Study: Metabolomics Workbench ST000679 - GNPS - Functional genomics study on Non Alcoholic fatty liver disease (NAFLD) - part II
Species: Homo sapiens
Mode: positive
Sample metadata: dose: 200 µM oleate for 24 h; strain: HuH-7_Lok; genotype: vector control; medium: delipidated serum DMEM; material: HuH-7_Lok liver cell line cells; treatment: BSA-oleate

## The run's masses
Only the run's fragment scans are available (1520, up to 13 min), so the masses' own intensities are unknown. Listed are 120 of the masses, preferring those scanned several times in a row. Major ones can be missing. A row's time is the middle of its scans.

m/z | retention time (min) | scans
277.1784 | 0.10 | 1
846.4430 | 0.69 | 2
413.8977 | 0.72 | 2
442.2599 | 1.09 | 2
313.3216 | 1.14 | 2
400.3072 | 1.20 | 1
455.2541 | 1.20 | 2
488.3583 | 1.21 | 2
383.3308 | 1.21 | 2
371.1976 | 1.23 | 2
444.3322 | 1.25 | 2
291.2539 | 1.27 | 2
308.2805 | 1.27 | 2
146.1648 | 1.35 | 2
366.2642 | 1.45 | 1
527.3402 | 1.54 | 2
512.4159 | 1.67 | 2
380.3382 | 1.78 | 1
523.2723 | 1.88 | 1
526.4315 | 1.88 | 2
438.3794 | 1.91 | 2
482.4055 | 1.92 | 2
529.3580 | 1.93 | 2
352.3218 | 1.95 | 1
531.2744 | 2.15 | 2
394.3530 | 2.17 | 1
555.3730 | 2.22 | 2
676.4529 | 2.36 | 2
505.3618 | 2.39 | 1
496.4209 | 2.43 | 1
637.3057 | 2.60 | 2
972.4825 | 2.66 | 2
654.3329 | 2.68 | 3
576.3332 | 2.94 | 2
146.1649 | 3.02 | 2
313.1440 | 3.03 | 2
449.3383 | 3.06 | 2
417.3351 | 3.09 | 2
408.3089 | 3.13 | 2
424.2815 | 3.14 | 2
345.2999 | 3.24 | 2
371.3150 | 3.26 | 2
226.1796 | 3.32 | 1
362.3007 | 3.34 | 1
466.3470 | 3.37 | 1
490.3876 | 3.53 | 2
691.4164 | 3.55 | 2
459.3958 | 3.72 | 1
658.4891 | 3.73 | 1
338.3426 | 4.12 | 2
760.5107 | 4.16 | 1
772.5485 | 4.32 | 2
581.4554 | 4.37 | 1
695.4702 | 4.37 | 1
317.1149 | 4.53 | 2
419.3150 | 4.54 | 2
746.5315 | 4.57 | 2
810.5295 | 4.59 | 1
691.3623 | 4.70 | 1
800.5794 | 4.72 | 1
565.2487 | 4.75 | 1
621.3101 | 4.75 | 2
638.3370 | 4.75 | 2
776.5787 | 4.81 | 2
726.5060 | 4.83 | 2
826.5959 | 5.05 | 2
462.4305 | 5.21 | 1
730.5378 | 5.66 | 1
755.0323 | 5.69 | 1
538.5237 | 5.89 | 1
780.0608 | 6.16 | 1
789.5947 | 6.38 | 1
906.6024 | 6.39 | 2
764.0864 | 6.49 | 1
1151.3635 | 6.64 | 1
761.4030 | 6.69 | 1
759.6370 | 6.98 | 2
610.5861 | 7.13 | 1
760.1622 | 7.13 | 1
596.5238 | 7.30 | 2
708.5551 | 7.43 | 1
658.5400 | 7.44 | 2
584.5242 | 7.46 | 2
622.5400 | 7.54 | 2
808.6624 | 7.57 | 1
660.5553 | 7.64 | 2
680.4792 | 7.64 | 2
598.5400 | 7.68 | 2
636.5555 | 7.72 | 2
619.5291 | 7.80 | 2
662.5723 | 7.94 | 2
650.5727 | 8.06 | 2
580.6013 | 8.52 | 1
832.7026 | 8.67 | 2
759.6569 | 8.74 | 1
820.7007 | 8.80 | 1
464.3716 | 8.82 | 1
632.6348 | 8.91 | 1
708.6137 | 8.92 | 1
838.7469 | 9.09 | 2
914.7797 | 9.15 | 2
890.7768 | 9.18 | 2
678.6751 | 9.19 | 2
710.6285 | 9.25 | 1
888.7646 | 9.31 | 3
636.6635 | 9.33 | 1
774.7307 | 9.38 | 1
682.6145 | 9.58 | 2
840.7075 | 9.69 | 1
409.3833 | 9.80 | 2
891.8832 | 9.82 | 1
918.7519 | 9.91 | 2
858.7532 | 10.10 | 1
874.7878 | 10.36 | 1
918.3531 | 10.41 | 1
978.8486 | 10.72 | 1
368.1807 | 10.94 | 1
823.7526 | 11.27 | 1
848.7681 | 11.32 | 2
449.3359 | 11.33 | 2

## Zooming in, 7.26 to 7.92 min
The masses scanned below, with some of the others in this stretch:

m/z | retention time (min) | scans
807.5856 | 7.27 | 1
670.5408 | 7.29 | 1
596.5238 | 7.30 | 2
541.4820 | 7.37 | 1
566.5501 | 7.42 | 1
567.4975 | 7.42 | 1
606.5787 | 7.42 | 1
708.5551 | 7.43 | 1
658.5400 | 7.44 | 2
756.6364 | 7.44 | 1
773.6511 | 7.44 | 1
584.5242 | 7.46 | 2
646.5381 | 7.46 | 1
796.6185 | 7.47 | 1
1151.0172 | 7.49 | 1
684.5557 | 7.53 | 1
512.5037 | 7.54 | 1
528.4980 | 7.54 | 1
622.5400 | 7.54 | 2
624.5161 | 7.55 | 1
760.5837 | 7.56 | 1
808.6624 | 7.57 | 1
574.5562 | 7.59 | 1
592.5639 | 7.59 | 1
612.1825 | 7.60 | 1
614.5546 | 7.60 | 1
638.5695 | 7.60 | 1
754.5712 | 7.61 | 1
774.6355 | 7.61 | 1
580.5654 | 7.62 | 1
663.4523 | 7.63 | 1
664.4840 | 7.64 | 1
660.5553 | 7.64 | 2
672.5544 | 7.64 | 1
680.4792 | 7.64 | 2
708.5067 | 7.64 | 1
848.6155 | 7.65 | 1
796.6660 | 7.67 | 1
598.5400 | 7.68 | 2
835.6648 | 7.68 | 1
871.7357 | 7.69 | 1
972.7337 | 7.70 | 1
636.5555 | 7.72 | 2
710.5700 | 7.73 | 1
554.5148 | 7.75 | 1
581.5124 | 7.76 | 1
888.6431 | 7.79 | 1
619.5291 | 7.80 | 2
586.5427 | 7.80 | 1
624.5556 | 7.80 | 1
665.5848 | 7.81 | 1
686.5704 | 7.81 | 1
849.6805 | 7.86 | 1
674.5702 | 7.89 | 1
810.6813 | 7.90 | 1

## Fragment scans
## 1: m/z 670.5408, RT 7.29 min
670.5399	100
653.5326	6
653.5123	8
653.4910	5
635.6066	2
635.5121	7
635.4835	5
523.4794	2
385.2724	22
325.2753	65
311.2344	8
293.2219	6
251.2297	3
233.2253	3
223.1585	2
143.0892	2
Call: Ion formula probably C42H72NO5+.
Peak assignments: m/z 233.2253 C17H29+ | m/z 325.2753 C20H37O3+ | m/z 385.2724 C25H37O3+ | m/z 653.5123 C42H69O5+ (NH3 lost) | m/z 670.5399 precursor

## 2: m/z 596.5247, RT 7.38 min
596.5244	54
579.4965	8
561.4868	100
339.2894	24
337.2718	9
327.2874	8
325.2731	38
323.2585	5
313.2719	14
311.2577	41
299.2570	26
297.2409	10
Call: [M+NH4]+ of DG 33:2, C36H66O5 (rule-based lipid annotation).
Peak assignments: m/z 297.2409 C18H33O3+ | m/z 299.2570 C18H35O3+ | m/z 311.2577 C19H35O3+ | m/z 313.2719 C19H37O3+ | m/z 323.2585 C20H35O3+ | m/z 325.2731 C20H37O3+ | m/z 327.2874 C20H39O3+ | m/z 337.2718 C21H37O3+ | m/z 339.2894 C21H39O3+ | m/z 561.4868 C36H65O4+ (H2O + NH3 lost) | m/z 579.4965 C36H67O5+ (NH3 lost) | m/z 596.5244 precursor

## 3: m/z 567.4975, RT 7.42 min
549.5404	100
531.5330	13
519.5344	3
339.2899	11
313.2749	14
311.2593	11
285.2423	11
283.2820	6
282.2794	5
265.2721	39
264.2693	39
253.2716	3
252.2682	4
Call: The ion is C35H67O5+. Some main peaks are unassigned, so the spectrum may be mixed.

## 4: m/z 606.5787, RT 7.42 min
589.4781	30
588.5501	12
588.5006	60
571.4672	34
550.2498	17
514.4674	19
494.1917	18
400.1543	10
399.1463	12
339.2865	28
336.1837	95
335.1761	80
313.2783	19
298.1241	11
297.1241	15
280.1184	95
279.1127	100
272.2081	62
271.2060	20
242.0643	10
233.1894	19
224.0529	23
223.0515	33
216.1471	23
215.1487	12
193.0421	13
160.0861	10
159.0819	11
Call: Fragments with one fitting formula: 160.0861 C9H10N3+.

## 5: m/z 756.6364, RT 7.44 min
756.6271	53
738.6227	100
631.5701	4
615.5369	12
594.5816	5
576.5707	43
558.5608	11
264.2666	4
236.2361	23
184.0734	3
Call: Losses from the precursor: H2O to 738.6227, C6H12O6 to 576.5707.

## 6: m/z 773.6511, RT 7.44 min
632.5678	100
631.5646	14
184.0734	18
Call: Ion formula probably C44H90N2O6P+. A better scan would help confirm this.

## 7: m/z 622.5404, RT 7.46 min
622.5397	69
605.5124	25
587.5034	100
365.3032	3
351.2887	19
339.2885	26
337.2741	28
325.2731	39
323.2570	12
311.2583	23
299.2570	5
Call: diacylglycerol; DG 35:3; C38H68O5; [M+NH4]+. Only the total of carbons and double bonds is known.
Peak assignments: m/z 299.2570 C18H35O3+ | m/z 311.2583 C19H35O3+ | m/z 323.2570 C20H35O3+ | m/z 325.2731 C20H37O3+ | m/z 337.2741 C21H37O3+ | m/z 339.2885 C21H39O3+ | m/z 351.2887 C22H39O3+ | m/z 587.5034 C38H67O4+ (H2O + NH3 lost) | m/z 605.5124 C38H69O5+ (NH3 lost) | m/z 622.5397 precursor

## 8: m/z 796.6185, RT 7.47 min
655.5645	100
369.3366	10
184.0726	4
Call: Likely the lipid PC O-36:1 (C44H88NO7P, [M+Na]+). This ion alone may not settle the call.
Peak assignments: m/z 369.3366 C23H45O3+

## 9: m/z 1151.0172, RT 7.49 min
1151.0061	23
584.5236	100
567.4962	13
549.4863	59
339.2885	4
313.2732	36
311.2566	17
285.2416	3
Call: The ion is C70H136NO10+. This ion alone may not settle the call. Some main peaks are unassigned, so the spectrum may be mixed.

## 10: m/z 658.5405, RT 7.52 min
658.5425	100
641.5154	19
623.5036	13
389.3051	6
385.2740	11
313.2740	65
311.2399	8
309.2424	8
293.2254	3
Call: diacylglycerol; DG 38:6; C41H68O5; [M+NH4]+.
Peak assignments: m/z 293.2254 C22H29+ | m/z 309.2424 C19H33O3+ | m/z 313.2740 C19H37O3+ | m/z 385.2740 C25H37O3+ | m/z 389.3051 C25H41O3+ | m/z 623.5036 C41H67O4+ (H2O + NH3 lost) | m/z 641.5154 C41H69O5+ (NH3 lost) | m/z 658.5425 precursor

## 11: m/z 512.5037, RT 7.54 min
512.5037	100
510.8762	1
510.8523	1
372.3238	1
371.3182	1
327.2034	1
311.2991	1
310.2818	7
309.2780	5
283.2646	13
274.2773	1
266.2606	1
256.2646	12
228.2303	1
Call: The ion is C32H66NO3+. A better scan would help confirm this.
Peak assignments: m/z 256.2646 C16H34NO+ | m/z 283.2646 C18H35O2+ | m/z 512.5037 precursor

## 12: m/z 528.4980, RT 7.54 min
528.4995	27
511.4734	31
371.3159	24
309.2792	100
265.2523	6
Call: Likely formula C32H62O4 ([M+NH4]+, ion C32H66NO4+). Some main peaks are unassigned, so the spectrum may be mixed.

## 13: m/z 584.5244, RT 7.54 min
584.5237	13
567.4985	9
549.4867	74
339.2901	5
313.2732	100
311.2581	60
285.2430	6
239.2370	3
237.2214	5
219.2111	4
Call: Lipid: DG 16:0_16:1 (C35H66O5, [M+NH4]+).
Peak assignments: m/z 237.2214 C16H29O+ | m/z 285.2430 C17H33O3+ | m/z 311.2581 C19H35O3+ | m/z 313.2732 C19H37O3+ | m/z 339.2901 C21H39O3+ | m/z 549.4867 C35H65O4+ (H2O + NH3 lost) | m/z 567.4985 C35H67O5+ (NH3 lost) | m/z 584.5237 precursor

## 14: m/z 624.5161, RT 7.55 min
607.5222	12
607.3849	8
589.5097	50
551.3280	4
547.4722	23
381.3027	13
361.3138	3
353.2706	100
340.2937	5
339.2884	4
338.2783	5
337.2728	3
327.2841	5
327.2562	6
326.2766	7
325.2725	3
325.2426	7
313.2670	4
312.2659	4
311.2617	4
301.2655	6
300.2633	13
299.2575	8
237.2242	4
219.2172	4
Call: Ion formula probably C37H70NO6+. A better scan would help confirm this.
Peak assignments: m/z 299.2575 C18H35O3+ | m/z 339.2884 C21H39O3+ | m/z 353.2706 C21H37O4+ | m/z 547.4722 C35H63O4+ (C2H7NO2 lost) | m/z 589.5097 C37H67NO4+•

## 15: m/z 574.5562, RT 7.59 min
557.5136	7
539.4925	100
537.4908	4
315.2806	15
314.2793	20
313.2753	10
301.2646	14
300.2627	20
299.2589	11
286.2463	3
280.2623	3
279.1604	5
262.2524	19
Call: Ion formula probably C38H72NO2+. Some main peaks are unassigned, so the spectrum may be mixed.

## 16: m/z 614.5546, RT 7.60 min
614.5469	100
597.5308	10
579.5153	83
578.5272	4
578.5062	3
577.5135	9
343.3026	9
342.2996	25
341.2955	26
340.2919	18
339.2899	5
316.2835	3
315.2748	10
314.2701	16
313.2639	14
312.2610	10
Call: Losses from the precursor: NH3 to 597.5308, H2O + NH3 to 579.5153.

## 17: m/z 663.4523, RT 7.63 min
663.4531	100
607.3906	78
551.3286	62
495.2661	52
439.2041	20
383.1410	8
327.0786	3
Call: Level 2: Tris(2,4-di-tert-butylphenyl)phosphate | C42H63O4P | [M+H]+ | CC(C)(C)c1ccc(OP(=O)(Oc2ccc(C(C)(C)C)cc2C(C)(C)C)Oc2ccc(C(C)(C)C)cc2C(C)(C)C)c(C(C)(C)C)c1. Compound class: Organic phosphoric acids and derivatives.
Peak assignments: m/z 383.1410 C22H24O4P+ | m/z 439.2041 C26H32O4P+ | m/z 495.2661 C30H40O4P+ (C12H24 lost) | m/z 551.3286 C34H48O4P+ (C8H16 lost) | m/z 607.3906 C38H56O4P+ (C4H8 lost) | m/z 663.4531 precursor

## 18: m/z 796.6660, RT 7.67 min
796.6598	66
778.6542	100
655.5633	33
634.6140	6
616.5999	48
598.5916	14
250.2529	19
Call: Losses from the precursor: H2O to 778.6542, C6H12O6 to 616.5999.

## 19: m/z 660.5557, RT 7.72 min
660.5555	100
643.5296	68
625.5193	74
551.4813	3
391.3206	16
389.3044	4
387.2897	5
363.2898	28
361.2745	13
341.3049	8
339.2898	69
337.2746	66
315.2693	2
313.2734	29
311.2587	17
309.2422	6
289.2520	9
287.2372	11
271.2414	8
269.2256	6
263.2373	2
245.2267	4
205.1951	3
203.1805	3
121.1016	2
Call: diacylglycerol; DG 38:5; C41H70O5; [M+NH4]+.
Peak assignments: m/z 203.1805 C15H23+ | m/z 245.2267 C18H29+ | m/z 269.2256 C20H29+ | m/z 271.2414 C20H31+ | m/z 287.2372 C20H31O+ | m/z 289.2520 C20H33O+ | m/z 309.2422 C19H33O3+ | m/z 311.2587 C19H35O3+ | m/z 313.2734 C19H37O3+ | m/z 337.2746 C21H37O3+ | m/z 339.2898 C21H39O3+ | m/z 341.3049 C21H41O3+ | m/z 361.2745 C23H37O3+ | m/z 363.2898 C23H39O3+ | m/z 387.2897 C25H39O3+ | m/z 389.3044 C25H41O3+ | m/z 391.3206 C25H43O3+ | m/z 551.4813 C38H63O2+ | m/z 625.5193 C41H69O4+ (H2O + NH3 lost) | m/z 643.5296 C41H71O5+ (NH3 lost) | m/z 660.5555 precursor

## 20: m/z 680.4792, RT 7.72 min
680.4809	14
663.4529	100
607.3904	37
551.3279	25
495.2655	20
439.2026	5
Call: Comes out with scan 17, and the two masses fit one molecule, C42H63O4P, as [M+H]+ there and [M+NH4]+ here. Likely Tris(2,4-di-tert-butylphenyl)phosphate, CC(C)(C)c1ccc(OP(=O)(Oc2ccc(C(C)(C)C)cc2C(C)(C)C)Oc2ccc(C(C)(C)C)cc2C(C)(C)C)c(C(C)(C)C)c1 (C42H63O4P, [M+NH4]+). Likely class: Organic phosphoric acids and derivatives.
Structure candidates for C42H63O4P [M+NH4]+, most likely first: Tris(2,4-di-tert-butylphenyl)phosphate, CC(C)(C)c1ccc(OP(=O)(Oc2ccc(C(C)(C)C)cc2C(C)(C)C)Oc2ccc(C(C)(C)C)cc2C(C)(C)C)c(C(C)(C)C)c1: 0.73 | tris(3,5-ditert-butylphenyl) phosphate, CC(C)(C)c1cc(OP(=O)(Oc2cc(C(C)(C)C)cc(C(C)(C)C)c2)Oc2cc(C(C)(C)C)cc(C(C)(C)C)c2)cc(C(C)(C)C)c1: 0.04 | not listed: 0.23
Peak assignments: m/z 439.2026 C26H32O4P+ | m/z 495.2655 C30H40O4P+ (C12H27N lost) | m/z 551.3279 C34H48O4P+ (C8H19N lost) | m/z 607.3904 C38H56O4P+ (C4H11N lost) | m/z 663.4529 C42H64O4P+ (NH3 lost) | m/z 680.4809 precursor

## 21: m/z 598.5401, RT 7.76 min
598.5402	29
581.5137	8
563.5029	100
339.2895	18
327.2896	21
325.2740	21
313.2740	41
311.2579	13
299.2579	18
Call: Level 3: DG 33:1 | C36H68O5 | [M+NH4]+. Only the total of carbons and double bonds is known.
Peak assignments: m/z 299.2579 C18H35O3+ | m/z 311.2579 C19H35O3+ | m/z 313.2740 C19H37O3+ | m/z 325.2740 C20H37O3+ | m/z 327.2896 C20H39O3+ | m/z 339.2895 C21H39O3+ | m/z 563.5029 C36H67O4+ (H2O + NH3 lost) | m/z 581.5137 C36H69O5+ (NH3 lost) | m/z 598.5402 precursor

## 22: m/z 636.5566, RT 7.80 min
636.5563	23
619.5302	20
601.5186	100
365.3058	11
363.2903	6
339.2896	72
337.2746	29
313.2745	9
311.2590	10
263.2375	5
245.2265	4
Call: DG 18:1_18:2, C39H70O5, [M+NH4]+; diacylglycerol by its class-specific fragments. Double-bond positions are not determined.
Peak assignments: m/z 263.2375 C18H31O+ | m/z 311.2590 C19H35O3+ | m/z 313.2745 C19H37O3+ | m/z 337.2746 C21H37O3+ | m/z 339.2896 C21H39O3+ | m/z 363.2903 C23H39O3+ | m/z 365.3058 C23H41O3+ | m/z 601.5186 C39H69O4+ (H2O + NH3 lost) | m/z 619.5302 C39H71O5+ (NH3 lost) | m/z 636.5563 precursor

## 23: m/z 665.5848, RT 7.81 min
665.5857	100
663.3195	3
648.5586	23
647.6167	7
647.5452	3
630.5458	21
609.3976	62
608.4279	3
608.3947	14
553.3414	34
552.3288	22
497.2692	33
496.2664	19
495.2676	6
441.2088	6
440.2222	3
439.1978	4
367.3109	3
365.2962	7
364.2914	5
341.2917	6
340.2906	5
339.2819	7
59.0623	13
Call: Losses from the precursor: NH3 to 648.5586, H2O + NH3 to 630.5458.

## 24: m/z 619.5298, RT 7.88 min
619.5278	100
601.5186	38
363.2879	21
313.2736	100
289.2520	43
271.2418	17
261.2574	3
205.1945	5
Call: Elutes with scan 22, and the two masses fit one molecule, C39H70O5, as [M+NH4]+ there and [M+H]+ here. The ion is then C39H71O5+.
Peak assignments: m/z 205.1945 C15H25+ | m/z 271.2418 C20H31+ | m/z 289.2520 C20H33O+ | m/z 313.2736 C19H37O3+ | m/z 363.2879 C23H39O3+ | m/z 601.5186 C39H69O4+ (H2O lost) | m/z 619.5278 precursor

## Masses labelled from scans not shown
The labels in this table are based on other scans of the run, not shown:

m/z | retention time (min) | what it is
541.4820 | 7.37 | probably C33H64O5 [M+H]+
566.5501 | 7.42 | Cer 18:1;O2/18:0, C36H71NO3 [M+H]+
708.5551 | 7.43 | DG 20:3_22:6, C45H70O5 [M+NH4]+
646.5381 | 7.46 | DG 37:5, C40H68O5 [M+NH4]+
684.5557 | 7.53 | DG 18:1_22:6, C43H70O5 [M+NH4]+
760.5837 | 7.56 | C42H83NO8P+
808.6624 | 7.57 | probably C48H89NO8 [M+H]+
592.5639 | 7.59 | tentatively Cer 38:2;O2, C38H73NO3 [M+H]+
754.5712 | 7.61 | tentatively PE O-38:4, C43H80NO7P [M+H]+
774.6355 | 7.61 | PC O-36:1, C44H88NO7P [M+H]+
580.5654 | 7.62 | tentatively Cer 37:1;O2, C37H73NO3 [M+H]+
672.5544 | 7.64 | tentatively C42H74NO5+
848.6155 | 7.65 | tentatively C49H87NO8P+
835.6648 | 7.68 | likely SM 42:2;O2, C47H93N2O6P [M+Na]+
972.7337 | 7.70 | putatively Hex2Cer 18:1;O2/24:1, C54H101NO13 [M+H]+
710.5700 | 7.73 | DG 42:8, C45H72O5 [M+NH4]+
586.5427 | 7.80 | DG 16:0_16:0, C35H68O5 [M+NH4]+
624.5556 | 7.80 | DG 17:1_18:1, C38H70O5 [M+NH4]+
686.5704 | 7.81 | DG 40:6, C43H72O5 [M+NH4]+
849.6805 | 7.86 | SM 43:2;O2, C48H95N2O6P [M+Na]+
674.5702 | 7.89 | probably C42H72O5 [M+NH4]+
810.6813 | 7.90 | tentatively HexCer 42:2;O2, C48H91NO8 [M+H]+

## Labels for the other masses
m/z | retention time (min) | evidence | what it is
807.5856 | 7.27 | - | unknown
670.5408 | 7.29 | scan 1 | tentatively C42H72NO5+
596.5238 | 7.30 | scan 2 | DG 33:2, C36H66O5 [M+NH4]+
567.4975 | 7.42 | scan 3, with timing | probably [M+H]+ of the molecule that gives 584.5242 (DG 16:0_16:1)
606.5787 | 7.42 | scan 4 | unknown
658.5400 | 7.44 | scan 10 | DG 38:6, C41H68O5 [M+NH4]+
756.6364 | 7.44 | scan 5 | unknown
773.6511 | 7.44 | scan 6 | tentatively C44H90N2O6P+
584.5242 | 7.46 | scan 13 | DG 16:0_16:1, C35H66O5 [M+NH4]+
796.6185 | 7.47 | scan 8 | likely PC O-36:1, C44H88NO7P [M+Na]+
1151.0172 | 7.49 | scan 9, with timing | probably [2M+NH4]+ of the molecule that gives 584.5242 (DG 16:0_16:1)
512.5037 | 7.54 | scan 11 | probably C32H66NO3+
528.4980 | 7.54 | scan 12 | probably C32H62O4 [M+NH4]+ (the spectrum may be mixed)
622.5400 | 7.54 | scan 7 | DG 35:3, C38H68O5 [M+NH4]+
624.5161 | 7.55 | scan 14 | tentatively C37H70NO6+
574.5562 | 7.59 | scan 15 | tentatively C38H72NO2+ (the spectrum may be mixed)
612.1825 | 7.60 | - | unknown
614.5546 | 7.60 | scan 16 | unknown
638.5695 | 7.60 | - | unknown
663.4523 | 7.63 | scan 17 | putatively Tris(2,4-di-tert-butylphenyl)phosphate, C42H63O4P [M+H]+, usually a lab contaminant
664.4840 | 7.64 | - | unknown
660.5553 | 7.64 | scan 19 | DG 38:5, C41H70O5 [M+NH4]+
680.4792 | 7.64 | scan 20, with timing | probably [M+NH4]+ of the molecule that gives 663.4523 (putatively Tris(2,4-di-tert-butylphenyl)phosphate), usually a lab contaminant
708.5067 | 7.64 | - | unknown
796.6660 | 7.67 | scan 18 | unknown
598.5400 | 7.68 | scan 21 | DG 33:1, C36H68O5 [M+NH4]+
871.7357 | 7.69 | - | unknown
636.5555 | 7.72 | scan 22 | DG 18:1_18:2, C39H70O5 [M+NH4]+
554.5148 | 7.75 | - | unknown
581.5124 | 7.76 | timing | probably [M+H]+ of the molecule that gives 598.5400 (DG 33:1)
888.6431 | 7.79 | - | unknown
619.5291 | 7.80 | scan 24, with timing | probably [M+H]+ of the molecule that gives 636.5555 (DG 18:1_18:2)
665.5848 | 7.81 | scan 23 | unknown

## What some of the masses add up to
- At 7.46 min, 3 masses probably come from one molecule, DG 16:0_16:1 (C35H66O5): 584.5242 [M+NH4]+, 567.4975 [M+H]+ and 1151.0172 [2M+NH4]+.
- At 7.63 min, 2 masses probably come from one molecule, putatively Tris(2,4-di-tert-butylphenyl)phosphate (C42H63O4P), usually a lab contaminant: 663.4523 [M+H]+ and 680.4792 [M+NH4]+.
- At 7.68 min, 2 masses probably come from one molecule, DG 33:1 (C36H68O5): 598.5400 [M+NH4]+ and 581.5124 [M+H]+.
- At 7.72 min, 2 masses probably come from one molecule, DG 18:1_18:2 (C39H70O5): 636.5555 [M+NH4]+ and 619.5291 [M+H]+.